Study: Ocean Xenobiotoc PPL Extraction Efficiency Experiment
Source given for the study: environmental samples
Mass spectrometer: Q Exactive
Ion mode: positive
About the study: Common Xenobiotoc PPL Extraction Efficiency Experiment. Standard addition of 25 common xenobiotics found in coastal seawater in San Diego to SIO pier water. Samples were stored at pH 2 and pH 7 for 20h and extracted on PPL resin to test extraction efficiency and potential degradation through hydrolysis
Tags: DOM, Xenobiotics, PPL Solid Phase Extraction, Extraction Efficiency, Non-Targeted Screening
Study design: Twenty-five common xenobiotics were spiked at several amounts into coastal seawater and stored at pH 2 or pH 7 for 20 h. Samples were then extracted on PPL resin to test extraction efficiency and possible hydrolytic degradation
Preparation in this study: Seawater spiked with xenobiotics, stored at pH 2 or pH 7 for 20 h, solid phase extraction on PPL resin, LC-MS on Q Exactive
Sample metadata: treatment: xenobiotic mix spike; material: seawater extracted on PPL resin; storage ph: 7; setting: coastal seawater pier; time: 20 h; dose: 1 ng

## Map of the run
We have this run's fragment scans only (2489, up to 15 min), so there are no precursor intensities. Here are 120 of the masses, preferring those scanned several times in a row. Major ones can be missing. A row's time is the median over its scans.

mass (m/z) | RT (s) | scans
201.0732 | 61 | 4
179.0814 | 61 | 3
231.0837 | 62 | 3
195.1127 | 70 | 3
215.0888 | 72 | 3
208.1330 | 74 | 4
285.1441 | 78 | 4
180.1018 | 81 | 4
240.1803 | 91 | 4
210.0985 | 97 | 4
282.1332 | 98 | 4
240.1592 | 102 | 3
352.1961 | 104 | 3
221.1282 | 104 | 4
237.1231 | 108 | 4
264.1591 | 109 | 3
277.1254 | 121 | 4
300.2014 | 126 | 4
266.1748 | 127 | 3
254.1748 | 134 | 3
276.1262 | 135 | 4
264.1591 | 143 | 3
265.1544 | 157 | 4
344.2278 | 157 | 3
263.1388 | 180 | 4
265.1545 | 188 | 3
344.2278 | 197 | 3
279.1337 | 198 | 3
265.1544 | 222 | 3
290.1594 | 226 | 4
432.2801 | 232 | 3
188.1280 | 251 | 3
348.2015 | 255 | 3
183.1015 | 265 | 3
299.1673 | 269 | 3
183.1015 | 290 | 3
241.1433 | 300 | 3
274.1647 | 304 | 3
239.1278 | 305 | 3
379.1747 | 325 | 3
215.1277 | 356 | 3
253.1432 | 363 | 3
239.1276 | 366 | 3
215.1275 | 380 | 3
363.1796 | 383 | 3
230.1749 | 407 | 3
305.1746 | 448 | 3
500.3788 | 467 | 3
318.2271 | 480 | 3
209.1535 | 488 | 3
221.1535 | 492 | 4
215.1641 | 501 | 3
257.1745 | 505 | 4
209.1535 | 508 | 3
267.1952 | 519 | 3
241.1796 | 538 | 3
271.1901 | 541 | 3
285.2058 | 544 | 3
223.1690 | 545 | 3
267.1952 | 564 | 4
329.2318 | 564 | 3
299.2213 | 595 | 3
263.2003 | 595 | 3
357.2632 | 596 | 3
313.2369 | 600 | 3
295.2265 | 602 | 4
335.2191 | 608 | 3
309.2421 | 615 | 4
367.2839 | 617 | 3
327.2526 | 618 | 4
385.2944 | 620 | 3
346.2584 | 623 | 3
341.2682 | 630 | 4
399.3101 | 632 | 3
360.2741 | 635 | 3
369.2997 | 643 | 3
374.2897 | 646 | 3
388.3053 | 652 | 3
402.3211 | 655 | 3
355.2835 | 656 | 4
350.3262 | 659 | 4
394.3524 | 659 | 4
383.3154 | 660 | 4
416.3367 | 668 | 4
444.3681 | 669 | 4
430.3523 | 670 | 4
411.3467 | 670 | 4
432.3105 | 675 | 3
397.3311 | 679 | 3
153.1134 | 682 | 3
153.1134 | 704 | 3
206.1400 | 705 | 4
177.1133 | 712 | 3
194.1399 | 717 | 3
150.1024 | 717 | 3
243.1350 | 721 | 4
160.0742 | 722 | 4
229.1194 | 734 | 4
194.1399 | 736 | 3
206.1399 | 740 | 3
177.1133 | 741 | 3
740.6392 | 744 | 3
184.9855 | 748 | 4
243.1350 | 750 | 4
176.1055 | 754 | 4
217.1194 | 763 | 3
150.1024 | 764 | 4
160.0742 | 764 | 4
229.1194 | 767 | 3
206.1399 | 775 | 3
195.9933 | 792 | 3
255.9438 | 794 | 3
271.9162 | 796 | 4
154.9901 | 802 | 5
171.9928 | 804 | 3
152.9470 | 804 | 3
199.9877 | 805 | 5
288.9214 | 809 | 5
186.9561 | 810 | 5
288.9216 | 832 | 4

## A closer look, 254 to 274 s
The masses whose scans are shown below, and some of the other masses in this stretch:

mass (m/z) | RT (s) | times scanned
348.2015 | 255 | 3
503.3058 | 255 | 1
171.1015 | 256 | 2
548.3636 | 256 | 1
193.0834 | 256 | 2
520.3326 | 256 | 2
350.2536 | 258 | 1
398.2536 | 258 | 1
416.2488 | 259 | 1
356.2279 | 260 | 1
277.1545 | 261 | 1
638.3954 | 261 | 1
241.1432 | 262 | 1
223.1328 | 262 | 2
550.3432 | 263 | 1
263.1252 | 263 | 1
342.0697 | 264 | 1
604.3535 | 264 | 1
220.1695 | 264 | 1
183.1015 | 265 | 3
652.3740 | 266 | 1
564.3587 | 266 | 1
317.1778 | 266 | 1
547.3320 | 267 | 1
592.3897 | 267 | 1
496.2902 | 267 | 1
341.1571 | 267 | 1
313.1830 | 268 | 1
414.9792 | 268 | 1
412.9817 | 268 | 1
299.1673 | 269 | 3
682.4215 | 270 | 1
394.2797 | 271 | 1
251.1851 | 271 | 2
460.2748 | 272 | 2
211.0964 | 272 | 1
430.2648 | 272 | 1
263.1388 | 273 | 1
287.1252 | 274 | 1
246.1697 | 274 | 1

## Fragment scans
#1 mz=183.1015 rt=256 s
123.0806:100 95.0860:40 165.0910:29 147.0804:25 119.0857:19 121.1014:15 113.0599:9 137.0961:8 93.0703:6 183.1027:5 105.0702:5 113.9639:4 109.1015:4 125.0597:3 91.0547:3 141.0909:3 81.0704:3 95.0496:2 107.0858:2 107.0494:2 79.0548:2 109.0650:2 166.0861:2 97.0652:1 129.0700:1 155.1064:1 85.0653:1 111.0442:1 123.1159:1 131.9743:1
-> C10H15O3+; most likely C10H14O3 as [M+H]+. No structure assigned.
Peak formulas, by exact mass: 93.0703 = C7H9+ (C3H6O3 lost); 95.0860 = C7H11+ (C3H4O3 lost); 105.0702 = C8H9+ (C2H6O3 lost); 113.0599 = C6H9O2+ (C4H6O lost); 119.0857 = C9H11+ (CH2O2 + H2O lost); 137.0961 = C9H13O+ (CH2O2 lost); 147.0804 = C10H11O+ (2 H2O lost); 165.0910 = C10H13O2+ (H2O lost); 183.1027 = C10H15O3+ (precursor)

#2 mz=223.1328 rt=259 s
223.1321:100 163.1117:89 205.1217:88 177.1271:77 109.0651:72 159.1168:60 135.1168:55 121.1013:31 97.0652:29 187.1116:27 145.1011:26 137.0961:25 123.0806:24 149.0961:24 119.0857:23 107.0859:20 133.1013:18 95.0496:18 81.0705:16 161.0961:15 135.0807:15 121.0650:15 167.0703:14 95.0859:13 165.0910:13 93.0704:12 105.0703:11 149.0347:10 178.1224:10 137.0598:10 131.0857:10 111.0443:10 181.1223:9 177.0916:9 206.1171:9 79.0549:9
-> Composition C13H19O3+; not identified further.
Peak formulas, by exact mass: 79.0549 = C6H7+ (C7H12O3 lost); 81.0705 = C6H9+ (C7H10O3 lost); 93.0704 = C7H9+ (C6H10O3 lost); 95.0496 = C6H7O+ (C7H12O2 lost); 95.0859 = C7H11+ (C6H8O3 lost); 97.0652 = C6H9O+ (C7H10O2 lost); 105.0703 = C8H9+ (C5H10O3 lost); 107.0859 = C8H11+ (C5H8O3 lost); 109.0651 = C7H9O+ (C6H10O2 lost); 111.0443 = C6H7O2+ (C7H12O lost); 119.0857 = C9H11+ (C4H8O3 lost); 121.0650 = C8H9O+ (C5H10O2 lost); 131.0857 = C10H11+ (C3H8O3 lost); 135.0807 = C9H11O+ (C4H8O2 lost); 135.1168 = C10H15+ (C3H4O3 lost); 137.0598 = C8H9O2+ (C5H10O lost); 137.0961 = C9H13O+ (C4H6O2 lost); 145.1011 = C11H13+ (C2H6O3 lost); 149.0961 = C10H13O+ (C3H6O2 lost); 159.1168 = C12H15+ (CH2O2 + H2O lost); 161.0961 = C11H13O+ (C2H6O2 lost); 163.1117 = C11H15O+ (C2H4O2 lost); 165.0910 = C10H13O2+ (C3H6O lost); 167.0703 = C9H11O3+ (C4H8 lost); 177.0916 = C11H13O2+ (C2H6O lost); 177.1271 = C12H17O+ (CH2O2 lost); 181.1223 = C11H17O2+ (C2H2O lost); 187.1116 = C13H15O+ (2 H2O lost); 223.1321 = C13H19O3+ (precursor)

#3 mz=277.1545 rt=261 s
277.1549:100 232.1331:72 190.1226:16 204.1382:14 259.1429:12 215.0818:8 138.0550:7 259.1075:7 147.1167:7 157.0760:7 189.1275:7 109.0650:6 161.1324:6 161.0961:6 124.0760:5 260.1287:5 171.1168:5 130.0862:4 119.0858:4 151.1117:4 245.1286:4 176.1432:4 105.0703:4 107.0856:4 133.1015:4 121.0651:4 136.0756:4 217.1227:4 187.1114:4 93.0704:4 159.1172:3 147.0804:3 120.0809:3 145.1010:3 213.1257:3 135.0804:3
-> C15H21N2O3+; most likely C15H20N2O3 as [M+H]+. No structure assigned.
Peak formulas, by exact mass: 93.0704 = C7H9+ (C8H12N2O3 lost); 105.0703 = C8H9+ (C7H12N2O3 lost); 107.0856 = C8H11+ (C7H10N2O3 lost); 109.0650 = C7H9O+ (C8H12N2O2 lost); 119.0858 = C9H11+ (C6H10N2O3 lost); 120.0809 = C8H10N+ (C7H11NO3 lost); 121.0651 = C8H9O+ (C7H12N2O2 lost); 124.0760 = C7H10NO+ (C8H11NO2 lost); 130.0862 = C6H12NO2+ (C9H9NO lost); 135.0804 = C9H11O+ (C6H10N2O2 lost); 136.0756 = C8H10NO+ (C7H11NO2 lost); 138.0550 = C7H8NO2+ (C8H13NO lost); 145.1010 = C11H13+ (C4H8N2O3 lost); 147.0804 = C10H11O+ (C5H10N2O2 lost); 147.1167 = C11H15+ (C4H6N2O3 lost); 151.1117 = C10H15O+ (C5H6N2O2 lost); 157.0760 = C10H9N2+ (C5H12O3 lost); 159.1172 = C12H15+ (C3H6N2O3 lost); 161.0961 = C11H13O+ (C4H8N2O2 lost); 161.1324 = C12H17+ (C3H4N2O3 lost); 171.1168 = C13H15+ (C2H6N2O3 lost); 176.1432 = C12H18N+ (C3H3NO3 lost); 187.1114 = C13H15O+ (C2H6N2O2 lost); 189.1275 = C13H17O+ (C2H4N2O2 lost); 190.1226 = C12H16NO+ (C3H5NO2 lost); 204.1382 = C13H18NO+ (C2H3NO2 lost); 215.0818 = C12H11N2O2+; 217.1227 = C14H17O2+ (CH4N2O lost); 232.1331 = C14H18NO2+ (CH3NO lost); 245.1286 = C14H17N2O2+ (CH4O lost); 260.1287 = C15H18NO3+ (NH3 lost); 277.1549 = C15H21N2O3+ (precursor)

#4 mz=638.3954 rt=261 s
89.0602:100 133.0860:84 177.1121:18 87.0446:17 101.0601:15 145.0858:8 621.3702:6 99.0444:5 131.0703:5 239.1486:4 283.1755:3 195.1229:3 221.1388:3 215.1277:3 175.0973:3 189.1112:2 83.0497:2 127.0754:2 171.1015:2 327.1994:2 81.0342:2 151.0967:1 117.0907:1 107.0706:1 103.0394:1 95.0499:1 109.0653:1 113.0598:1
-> C27H60NO15+; most likely C27H56O15 as [M+NH4]+. No structure assigned. Class: Glycerolipids.
Peak formulas, by exact mass: 87.0446 = C4H7O2+; 89.0602 = C4H9O2+; 99.0444 = C5H7O2+; 101.0601 = C5H9O2+; 131.0703 = C6H11O3+; 145.0858 = C7H13O3+; 177.1121 = C8H17O4+; 239.1486 = C10H23O6+; 621.3702 = C27H57O15+ (NH3 lost)
Chance of each structure for C27H56O15 [M+NH4]+: OCCOCCOCCOCCOCCOCCOCCOCCOCCOCCOCCOCOCCOCCO: 0.11; OCCOCCOCCOCCOCCOCCOCC(O)COCCOCCOCCOCCOCCOCCO (in silico): 0.10; other: 0.79

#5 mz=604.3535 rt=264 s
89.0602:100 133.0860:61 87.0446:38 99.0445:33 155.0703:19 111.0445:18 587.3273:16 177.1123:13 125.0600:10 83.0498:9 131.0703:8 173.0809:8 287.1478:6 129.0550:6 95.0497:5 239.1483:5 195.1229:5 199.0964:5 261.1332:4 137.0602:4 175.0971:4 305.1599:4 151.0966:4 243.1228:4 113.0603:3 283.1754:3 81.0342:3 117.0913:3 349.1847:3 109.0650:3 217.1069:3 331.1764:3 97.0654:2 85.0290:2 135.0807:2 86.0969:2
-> C26H54NO14+; most likely C26H50O14 as [M+NH4]+. No structure assigned.
Peak formulas, by exact mass: 83.0498 = C5H7O+; 87.0446 = C4H7O2+; 89.0602 = C4H9O2+; 95.0497 = C6H7O+; 99.0445 = C5H7O2+; 111.0445 = C6H7O2+; 125.0600 = C7H9O2+; 129.0550 = C6H9O3+; 131.0703 = C6H11O3+; 137.0602 = C8H9O2+; 155.0703 = C8H11O3+; 173.0809 = C8H13O4+; 175.0971 = C8H15O4+; 177.1123 = C8H17O4+; 195.1229 = C8H19O5+; 199.0964 = C10H15O4+; 261.1332 = C12H21O6+; 305.1599 = C14H25O7+; 587.3273 = C26H51O14+ (NH3 lost)

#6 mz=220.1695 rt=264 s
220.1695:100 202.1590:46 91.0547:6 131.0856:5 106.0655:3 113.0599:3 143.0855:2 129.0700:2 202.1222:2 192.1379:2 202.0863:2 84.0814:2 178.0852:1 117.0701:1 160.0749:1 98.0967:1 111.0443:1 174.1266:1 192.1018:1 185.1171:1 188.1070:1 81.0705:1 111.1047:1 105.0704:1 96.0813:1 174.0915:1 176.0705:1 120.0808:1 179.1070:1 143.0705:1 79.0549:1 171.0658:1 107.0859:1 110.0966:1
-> C14H22NO+; most likely C14H21NO as [M+H]+. No structure assigned.
Peak formulas, by exact mass: 91.0547 = C7H7+ (C7H15NO lost); 106.0655 = C7H8N+ (C7H14O lost); 131.0856 = C10H11+ (C4H11NO lost); 143.0855 = C11H11+; 192.1379 = C12H18NO+ (C2H4 lost); 202.1590 = C14H20N+ (H2O lost); 220.1695 = C14H22NO+ (precursor)

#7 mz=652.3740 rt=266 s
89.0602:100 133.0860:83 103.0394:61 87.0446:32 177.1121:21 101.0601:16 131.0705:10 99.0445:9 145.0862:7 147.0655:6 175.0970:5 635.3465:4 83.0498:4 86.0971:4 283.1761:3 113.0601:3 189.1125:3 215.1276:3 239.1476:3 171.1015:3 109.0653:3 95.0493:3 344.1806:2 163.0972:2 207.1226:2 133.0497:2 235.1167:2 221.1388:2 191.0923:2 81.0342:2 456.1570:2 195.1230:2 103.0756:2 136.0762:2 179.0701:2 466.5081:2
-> C27H58NO16+; most likely C27H54O16 as [M+NH4]+. No structure assigned.
Peak formulas, by exact mass: 83.0498 = C5H7O+; 87.0446 = C4H7O2+; 89.0602 = C4H9O2+; 99.0445 = C5H7O2+; 101.0601 = C5H9O2+; 103.0394 = C4H7O3+; 131.0705 = C6H11O3+; 145.0862 = C7H13O3+; 147.0655 = C6H11O4+; 175.0970 = C8H15O4+; 177.1121 = C8H17O4+

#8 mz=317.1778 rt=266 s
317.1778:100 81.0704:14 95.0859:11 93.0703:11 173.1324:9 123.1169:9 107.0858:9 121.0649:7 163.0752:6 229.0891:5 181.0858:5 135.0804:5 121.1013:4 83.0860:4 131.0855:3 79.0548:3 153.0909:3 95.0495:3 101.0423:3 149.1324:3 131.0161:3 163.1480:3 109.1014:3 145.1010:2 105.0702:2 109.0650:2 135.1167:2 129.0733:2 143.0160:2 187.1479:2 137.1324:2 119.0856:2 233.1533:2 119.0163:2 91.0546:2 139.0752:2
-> Tentative composition C16H29O4S+. Another ion of the same compound would help confirm this.
Peak formulas, by exact mass: 79.0548 = C6H7+; 81.0704 = C6H9+; 83.0860 = C6H11+; 91.0546 = C7H7+; 93.0703 = C7H9+; 95.0495 = C6H7O+; 95.0859 = C7H11+; 101.0423 = C5H9S+; 105.0702 = C8H9+; 107.0858 = C8H11+; 109.0650 = C7H9O+; 109.1014 = C8H13+; 119.0163 = C4H7O2S+ (C12H22O2 lost); 119.0856 = C9H11+; 121.0649 = C8H9O+; 123.1169 = C9H15+ (C7H14O4S lost); 129.0733 = C7H13S+ (C9H16O4 lost); 131.0161 = C5H7O2S+ (C11H22O2 lost); 131.0855 = C10H11+; 135.0804 = C9H11O+; 135.1167 = C10H15+ (C6H14O4S lost); 137.1324 = C10H17+ (C6H12O4S lost); 139.0752 = C8H11O2+ (C8H18O2S lost); 143.0160 = C6H7O2S+ (C10H22O2 lost); 145.1010 = C11H13+; 149.1324 = C11H17+ (C5H12O4S lost); 153.0909 = C9H13O2+ (C7H16O2S lost); 163.0752 = C10H11O2+; 163.1480 = C12H19+ (C4H10O4S lost); 173.1324 = C13H17+; 181.0858 = C10H13O3+; 187.1479 = C14H19+; 229.0891 = C11H17O3S+ (C5H12O lost); 233.1533 = C15H21O2+; 317.1778 = C16H29O4S+ (precursor)

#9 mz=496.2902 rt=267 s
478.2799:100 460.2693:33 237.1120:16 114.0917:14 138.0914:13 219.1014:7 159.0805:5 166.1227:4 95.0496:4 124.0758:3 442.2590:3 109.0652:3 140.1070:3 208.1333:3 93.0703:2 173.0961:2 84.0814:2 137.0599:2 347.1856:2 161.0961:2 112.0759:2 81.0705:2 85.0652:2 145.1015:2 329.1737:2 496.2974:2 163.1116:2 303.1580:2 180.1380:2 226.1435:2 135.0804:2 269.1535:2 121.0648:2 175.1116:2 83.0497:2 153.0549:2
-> Composition C26H42NO8+; not identified further.
Peak formulas, by exact mass: 114.0917 = C6H12NO+; 138.0914 = C8H12NO+; 159.0805 = C11H11O+; 219.1014 = C13H15O3+; 237.1120 = C13H17O4+; 460.2693 = C26H38NO6+ (2 H2O lost); 478.2799 = C26H40NO7+ (H2O lost); 496.2974 = C26H42NO8+ (precursor)

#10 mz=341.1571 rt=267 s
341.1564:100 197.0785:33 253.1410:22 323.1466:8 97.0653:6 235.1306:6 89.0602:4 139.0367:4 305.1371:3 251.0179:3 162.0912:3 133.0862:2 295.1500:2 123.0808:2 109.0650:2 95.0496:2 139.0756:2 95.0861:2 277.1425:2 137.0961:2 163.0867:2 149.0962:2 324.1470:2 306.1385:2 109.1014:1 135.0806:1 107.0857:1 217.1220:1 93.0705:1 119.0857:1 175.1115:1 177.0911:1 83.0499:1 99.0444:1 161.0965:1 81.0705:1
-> C15H26NaO7+; most likely C15H26O7 as [M+Na]+. No structure assigned.
Peak formulas, by exact mass: 83.0499 = C5H7O+; 89.0602 = C4H9O2+; 93.0705 = C7H9+; 95.0496 = C6H7O+; 95.0861 = C7H11+; 97.0653 = C6H9O+; 99.0444 = C5H7O2+; 107.0857 = C8H11+; 109.0650 = C7H9O+; 109.1014 = C8H13+; 119.0857 = C9H11+; 135.0806 = C9H11O+; 137.0961 = C9H13O+; 139.0367 = C5H8NaO3+; 139.0756 = C8H11O2+; 149.0962 = C10H13O+; 175.1115 = C12H15O+; 177.0911 = C11H13O2+; 197.0785 = C8H14NaO4+ (C7H12O3 lost); 217.1220 = C14H17O2+; 235.1306 = C12H20NaO3+ (C3H6O4 lost); 253.1410 = C12H22NaO4+ (C3H4O3 lost); 277.1425 = C14H22NaO4+ (CH2O2 + H2O lost); 323.1466 = C15H24NaO6+ (H2O lost); 341.1564 = C15H26NaO7+ (precursor)

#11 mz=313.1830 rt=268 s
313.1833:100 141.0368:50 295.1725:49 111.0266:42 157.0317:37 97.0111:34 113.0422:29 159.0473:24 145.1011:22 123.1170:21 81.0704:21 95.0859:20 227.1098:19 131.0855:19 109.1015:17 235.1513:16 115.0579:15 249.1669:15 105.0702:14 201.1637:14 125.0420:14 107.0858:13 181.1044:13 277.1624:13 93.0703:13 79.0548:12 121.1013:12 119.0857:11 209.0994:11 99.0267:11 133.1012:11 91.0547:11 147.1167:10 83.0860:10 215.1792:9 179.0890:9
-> Tentative composition C17H29O3S+.
Peak formulas, by exact mass: 79.0548 = C6H7+; 81.0704 = C6H9+; 83.0860 = C6H11+; 91.0547 = C7H7+; 93.0703 = C7H9+; 95.0859 = C7H11+; 97.0111 = C5H5S+; 99.0267 = C5H7S+; 105.0702 = C8H9+; 107.0858 = C8H11+; 109.1015 = C8H13+; 111.0266 = C6H7S+; 113.0422 = C6H9S+; 115.0579 = C6H11S+ (C11H18O3 lost); 119.0857 = C9H11+ (C8H18O3S lost); 123.1170 = C9H15+ (C8H14O3S lost); 125.0420 = C7H9S+ (C10H20O3 lost); 131.0855 = C10H11+; 141.0368 = C7H9OS+ (C10H20O2 lost); 145.1011 = C11H13+; 147.1167 = C11H15+ (C6H14O3S lost); 157.0317 = C7H9O2S+ (C10H20O lost); 159.0473 = C7H11O2S+ (C10H18O lost); 179.0890 = C11H15S+ (C6H14O3 lost); 181.1044 = C11H17S+ (C6H12O3 lost); 201.1637 = C15H21+; 209.0994 = C12H17OS+ (C5H12O2 lost); 215.1792 = C16H23+; 227.1098 = C12H19O2S+ (C5H10O lost); 235.1513 = C15H23S+ (C2H6O3 lost); 249.1669 = C16H25S+ (CH2O2 + H2O lost); 277.1624 = C17H25OS+ (2 H2O lost); 295.1725 = C17H27O2S+ (H2O lost); 313.1833 = C17H29O3S+ (precursor)

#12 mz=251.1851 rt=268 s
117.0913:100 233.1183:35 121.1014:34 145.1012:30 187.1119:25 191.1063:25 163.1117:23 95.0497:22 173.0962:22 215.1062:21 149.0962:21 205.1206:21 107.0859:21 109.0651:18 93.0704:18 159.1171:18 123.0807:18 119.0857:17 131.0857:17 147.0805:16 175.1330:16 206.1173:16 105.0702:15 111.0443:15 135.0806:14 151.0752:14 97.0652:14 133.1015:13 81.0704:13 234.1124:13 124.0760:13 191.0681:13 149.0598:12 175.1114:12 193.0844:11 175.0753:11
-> Low-mass fragments fit 124.0760 C7H10NO+, 117.0913 C6H13O2+, 107.0859 C8H11+, 105.0702 C8H9+, 93.0704 C7H9+, 81.0704 C6H9+.

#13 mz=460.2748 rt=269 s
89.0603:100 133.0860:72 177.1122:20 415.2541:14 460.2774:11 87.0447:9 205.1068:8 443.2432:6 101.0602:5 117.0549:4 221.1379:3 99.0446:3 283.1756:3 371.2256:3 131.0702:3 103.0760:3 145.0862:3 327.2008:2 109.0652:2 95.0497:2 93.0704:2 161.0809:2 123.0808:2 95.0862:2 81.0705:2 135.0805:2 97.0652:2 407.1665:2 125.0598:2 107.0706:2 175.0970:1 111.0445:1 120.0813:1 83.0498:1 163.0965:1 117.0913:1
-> C19H42NO11+; most likely C19H38O11 as [M+NH4]+. No structure assigned.
Peak formulas, by exact mass: 87.0447 = C4H7O2+; 89.0603 = C4H9O2+; 101.0602 = C5H9O2+; 177.1122 = C8H17O4+; 205.1068 = C9H17O5+; 415.2541 = C18H39O10+ (CH3NO lost); 460.2774 = C19H42NO11+ (precursor)
Chance of each structure for C19H38O11 [M+NH4]+: O=COCCOCCOCCOCCOCCOCCOCCOCCOCCO (in silico): 0.18; O=C(O)CCOCCOCCOCCOCCOCCOCCOCCOCCO: 0.12; other: 0.70

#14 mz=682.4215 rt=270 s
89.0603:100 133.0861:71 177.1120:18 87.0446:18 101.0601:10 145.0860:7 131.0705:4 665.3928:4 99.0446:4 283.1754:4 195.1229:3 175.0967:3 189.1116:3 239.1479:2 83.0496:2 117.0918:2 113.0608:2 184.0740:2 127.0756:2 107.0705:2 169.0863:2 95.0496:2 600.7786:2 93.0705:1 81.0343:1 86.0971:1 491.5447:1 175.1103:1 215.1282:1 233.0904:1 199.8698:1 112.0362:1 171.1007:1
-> C29H64NO16+; most likely C29H60O16 as [M+NH4]+. No structure assigned.
Peak formulas, by exact mass: 87.0446 = C4H7O2+; 89.0603 = C4H9O2+; 101.0601 = C5H9O2+; 131.0705 = C6H11O3+; 145.0860 = C7H13O3+; 177.1120 = C8H17O4+
Chance of each structure for C29H60O16 [M+NH4]+: OCCOCCOCCOCCOCCOCCOCCOCC(O)COCCOCCOCCOCCOCCOCCO (in silico): 0.09; COC(O)COCCOCCOCCOCCOCCOCCOCCOCCOCCOCCOCCOCCOCCO: 0.05; OCCOCCOCCOCCOCCOCCOCC(O)CC(O)COCCOCCOCCOCCOCCOCCO (in silico): 0.03; other: 0.83

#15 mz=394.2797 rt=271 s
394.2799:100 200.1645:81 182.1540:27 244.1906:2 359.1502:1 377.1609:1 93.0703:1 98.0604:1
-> Composition C19H40NO7+; not identified further.
Peak formulas, by exact mass: 182.1540 = C11H20NO+; 200.1645 = C11H22NO2+ (C8H18O5 lost); 394.2799 = C19H40NO7+ (precursor)

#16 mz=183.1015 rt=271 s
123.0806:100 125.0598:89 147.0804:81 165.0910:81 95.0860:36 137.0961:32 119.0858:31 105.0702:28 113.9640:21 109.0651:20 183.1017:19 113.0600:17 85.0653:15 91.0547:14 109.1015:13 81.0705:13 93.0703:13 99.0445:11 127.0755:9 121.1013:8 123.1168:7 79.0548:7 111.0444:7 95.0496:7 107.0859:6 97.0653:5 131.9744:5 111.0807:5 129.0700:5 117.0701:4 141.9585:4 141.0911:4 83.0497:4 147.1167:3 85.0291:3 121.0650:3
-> Composition C10H15O3+; not identified further.
Peak formulas, by exact mass: 79.0548 = C6H7+ (C4H8O3 lost); 81.0705 = C6H9+ (C4H6O3 lost); 85.0653 = C5H9O+ (C5H6O2 lost); 91.0547 = C7H7+ (C3H8O3 lost); 93.0703 = C7H9+ (C3H6O3 lost); 95.0496 = C6H7O+ (C4H8O2 lost); 95.0860 = C7H11+ (C3H4O3 lost); 97.0653 = C6H9O+ (C4H6O2 lost); 99.0445 = C5H7O2+ (C5H8O lost); 105.0702 = C8H9+ (C2H6O3 lost); 107.0859 = C8H11+ (C2H4O3 lost); 109.0651 = C7H9O+ (C3H6O2 lost); 109.1015 = C8H13+ (C2H2O3 lost); 111.0444 = C6H7O2+ (C4H8O lost); 111.0807 = C7H11O+ (C3H4O2 lost); 113.0600 = C6H9O2+ (C4H6O lost); 119.0858 = C9H11+ (CH2O2 + H2O lost); 125.0598 = C7H9O2+ (C3H6O lost); 127.0755 = C7H11O2+ (C3H4O lost); 129.0700 = C10H9+ (3 H2O lost); 137.0961 = C9H13O+ (CH2O2 lost); 147.0804 = C10H11O+ (2 H2O lost); 165.0910 = C10H13O2+ (H2O lost); 183.1017 = C10H15O3+ (precursor)

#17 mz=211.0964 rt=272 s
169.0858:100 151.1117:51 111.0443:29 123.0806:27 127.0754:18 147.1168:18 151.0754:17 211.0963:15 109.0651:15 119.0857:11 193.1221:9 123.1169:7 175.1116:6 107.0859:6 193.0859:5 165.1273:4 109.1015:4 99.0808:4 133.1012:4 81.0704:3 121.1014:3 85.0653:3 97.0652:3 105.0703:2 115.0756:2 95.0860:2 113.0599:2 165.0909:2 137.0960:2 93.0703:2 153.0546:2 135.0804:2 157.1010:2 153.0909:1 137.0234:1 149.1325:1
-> C11H15O4+; most likely C11H14O4 as [M+H]+. No structure assigned.
Peak formulas, by exact mass: 107.0859 = C8H11+ (C3H4O4 lost); 109.0651 = C7H9O+ (C4H6O3 lost); 111.0443 = C6H7O2+ (C5H8O2 lost); 119.0857 = C9H11+ (C2H4O4 lost); 123.1169 = C9H15+ (C2O4 lost); 127.0754 = C7H11O2+ (C4H4O2 lost); 151.0754 = C9H11O2+ (C2H4O2 lost); 169.0858 = C9H13O3+ (C2H2O lost); 193.0859 = C11H13O3+ (H2O lost); 211.0963 = C11H15O4+ (precursor)

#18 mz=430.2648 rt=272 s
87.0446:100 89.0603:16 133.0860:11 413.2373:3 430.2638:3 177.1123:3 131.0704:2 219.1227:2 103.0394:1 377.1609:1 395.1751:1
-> C18H40NO10+; most likely C18H36O10 as [M+NH4]+. No structure assigned.
Peak formulas, by exact mass: 87.0446 = C4H7O2+; 89.0603 = C4H9O2+; 430.2638 = C18H40NO10+ (precursor)
Chance of each structure for C18H36O10 [M+NH4]+: CC(=O)OCCOCCOCCOCCOCCOCCOCCOCCO (in silico): 0.19; OCCOCCOCCOC=COCCOCCOCCOCCOCCO: 0.04; other: 0.77

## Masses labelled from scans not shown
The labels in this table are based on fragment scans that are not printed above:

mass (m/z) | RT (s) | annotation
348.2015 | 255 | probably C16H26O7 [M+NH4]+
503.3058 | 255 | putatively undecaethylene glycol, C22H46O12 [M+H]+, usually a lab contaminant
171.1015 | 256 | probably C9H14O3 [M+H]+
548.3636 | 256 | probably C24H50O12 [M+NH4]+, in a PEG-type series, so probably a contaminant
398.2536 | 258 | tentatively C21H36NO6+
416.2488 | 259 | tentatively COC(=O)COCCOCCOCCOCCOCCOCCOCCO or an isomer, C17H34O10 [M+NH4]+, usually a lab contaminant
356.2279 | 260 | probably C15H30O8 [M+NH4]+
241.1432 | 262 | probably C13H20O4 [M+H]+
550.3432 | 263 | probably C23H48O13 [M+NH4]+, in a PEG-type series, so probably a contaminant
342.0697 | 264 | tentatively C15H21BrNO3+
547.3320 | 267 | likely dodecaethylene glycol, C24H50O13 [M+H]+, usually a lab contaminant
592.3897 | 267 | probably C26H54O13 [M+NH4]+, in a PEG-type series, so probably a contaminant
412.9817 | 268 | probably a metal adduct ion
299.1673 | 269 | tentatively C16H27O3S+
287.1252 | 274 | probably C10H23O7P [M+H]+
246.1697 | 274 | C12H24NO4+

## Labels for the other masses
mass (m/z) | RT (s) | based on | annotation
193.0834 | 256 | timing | probably [M+Na]+ of the molecule that gives 171.1015 (C9H14O3)
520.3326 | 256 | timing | probably [M+NH4]+ of the molecule that gives 503.3058 (putatively undecaethylene glycol), usually a lab contaminant
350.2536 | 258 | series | likely an ethoxylated polymer, one of a series with steps of C2H4O
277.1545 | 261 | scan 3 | probably C15H20N2O3 [M+H]+
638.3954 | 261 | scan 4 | probably C27H56O15 [M+NH4]+, in a PEG-type series, so probably a contaminant
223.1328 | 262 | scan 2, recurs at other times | C13H19O3+ (perhaps background, or a peak's tail)
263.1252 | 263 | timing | probably [M+Na]+ of the molecule that gives 241.1432 (C13H20O4)
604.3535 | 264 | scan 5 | probably C26H50O14 [M+NH4]+
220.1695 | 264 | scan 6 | probably C14H21NO [M+H]+
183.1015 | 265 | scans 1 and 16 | probably C10H14O3 [M+H]+
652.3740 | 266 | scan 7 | probably C27H54O16 [M+NH4]+
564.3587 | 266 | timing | probably [M+NH4]+ of the molecule that gives 547.3320 (likely dodecaethylene glycol), usually a lab contaminant
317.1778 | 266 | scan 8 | tentatively C16H29O4S+
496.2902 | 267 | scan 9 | C26H42NO8+
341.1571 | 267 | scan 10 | probably C15H26O7 [M+Na]+
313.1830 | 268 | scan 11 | tentatively C17H29O3S+
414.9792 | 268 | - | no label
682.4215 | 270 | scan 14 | probably C29H60O16 [M+NH4]+, in a PEG-type series, so probably a contaminant
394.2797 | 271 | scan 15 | C19H40NO7+, in a PEG-type series, so probably a contaminant
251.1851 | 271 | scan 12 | no label
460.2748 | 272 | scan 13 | probably C19H38O11 [M+NH4]+, in a PEG-type series, so probably a contaminant
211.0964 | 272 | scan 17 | probably C11H14O4 [M+H]+
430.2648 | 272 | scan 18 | probably C18H36O10 [M+NH4]+
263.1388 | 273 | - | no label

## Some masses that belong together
- At 255 s, 2 masses probably come from one molecule, putatively undecaethylene glycol (C22H46O12), usually a lab contaminant: 503.3058 [M+H]+ and 520.3326 [M+NH4]+.
- At 256 s, 2 masses probably come from one molecule, C9H14O3: 171.1015 [M+H]+ and 193.0834 [M+Na]+.
- At 262 s, 2 masses probably come from one molecule, C13H20O4: 241.1432 [M+H]+ and 263.1252 [M+Na]+.
- At 267 s, 2 masses probably come from one molecule, likely dodecaethylene glycol (C24H50O13), usually a lab contaminant: 547.3320 [M+H]+ and 564.3587 [M+NH4]+.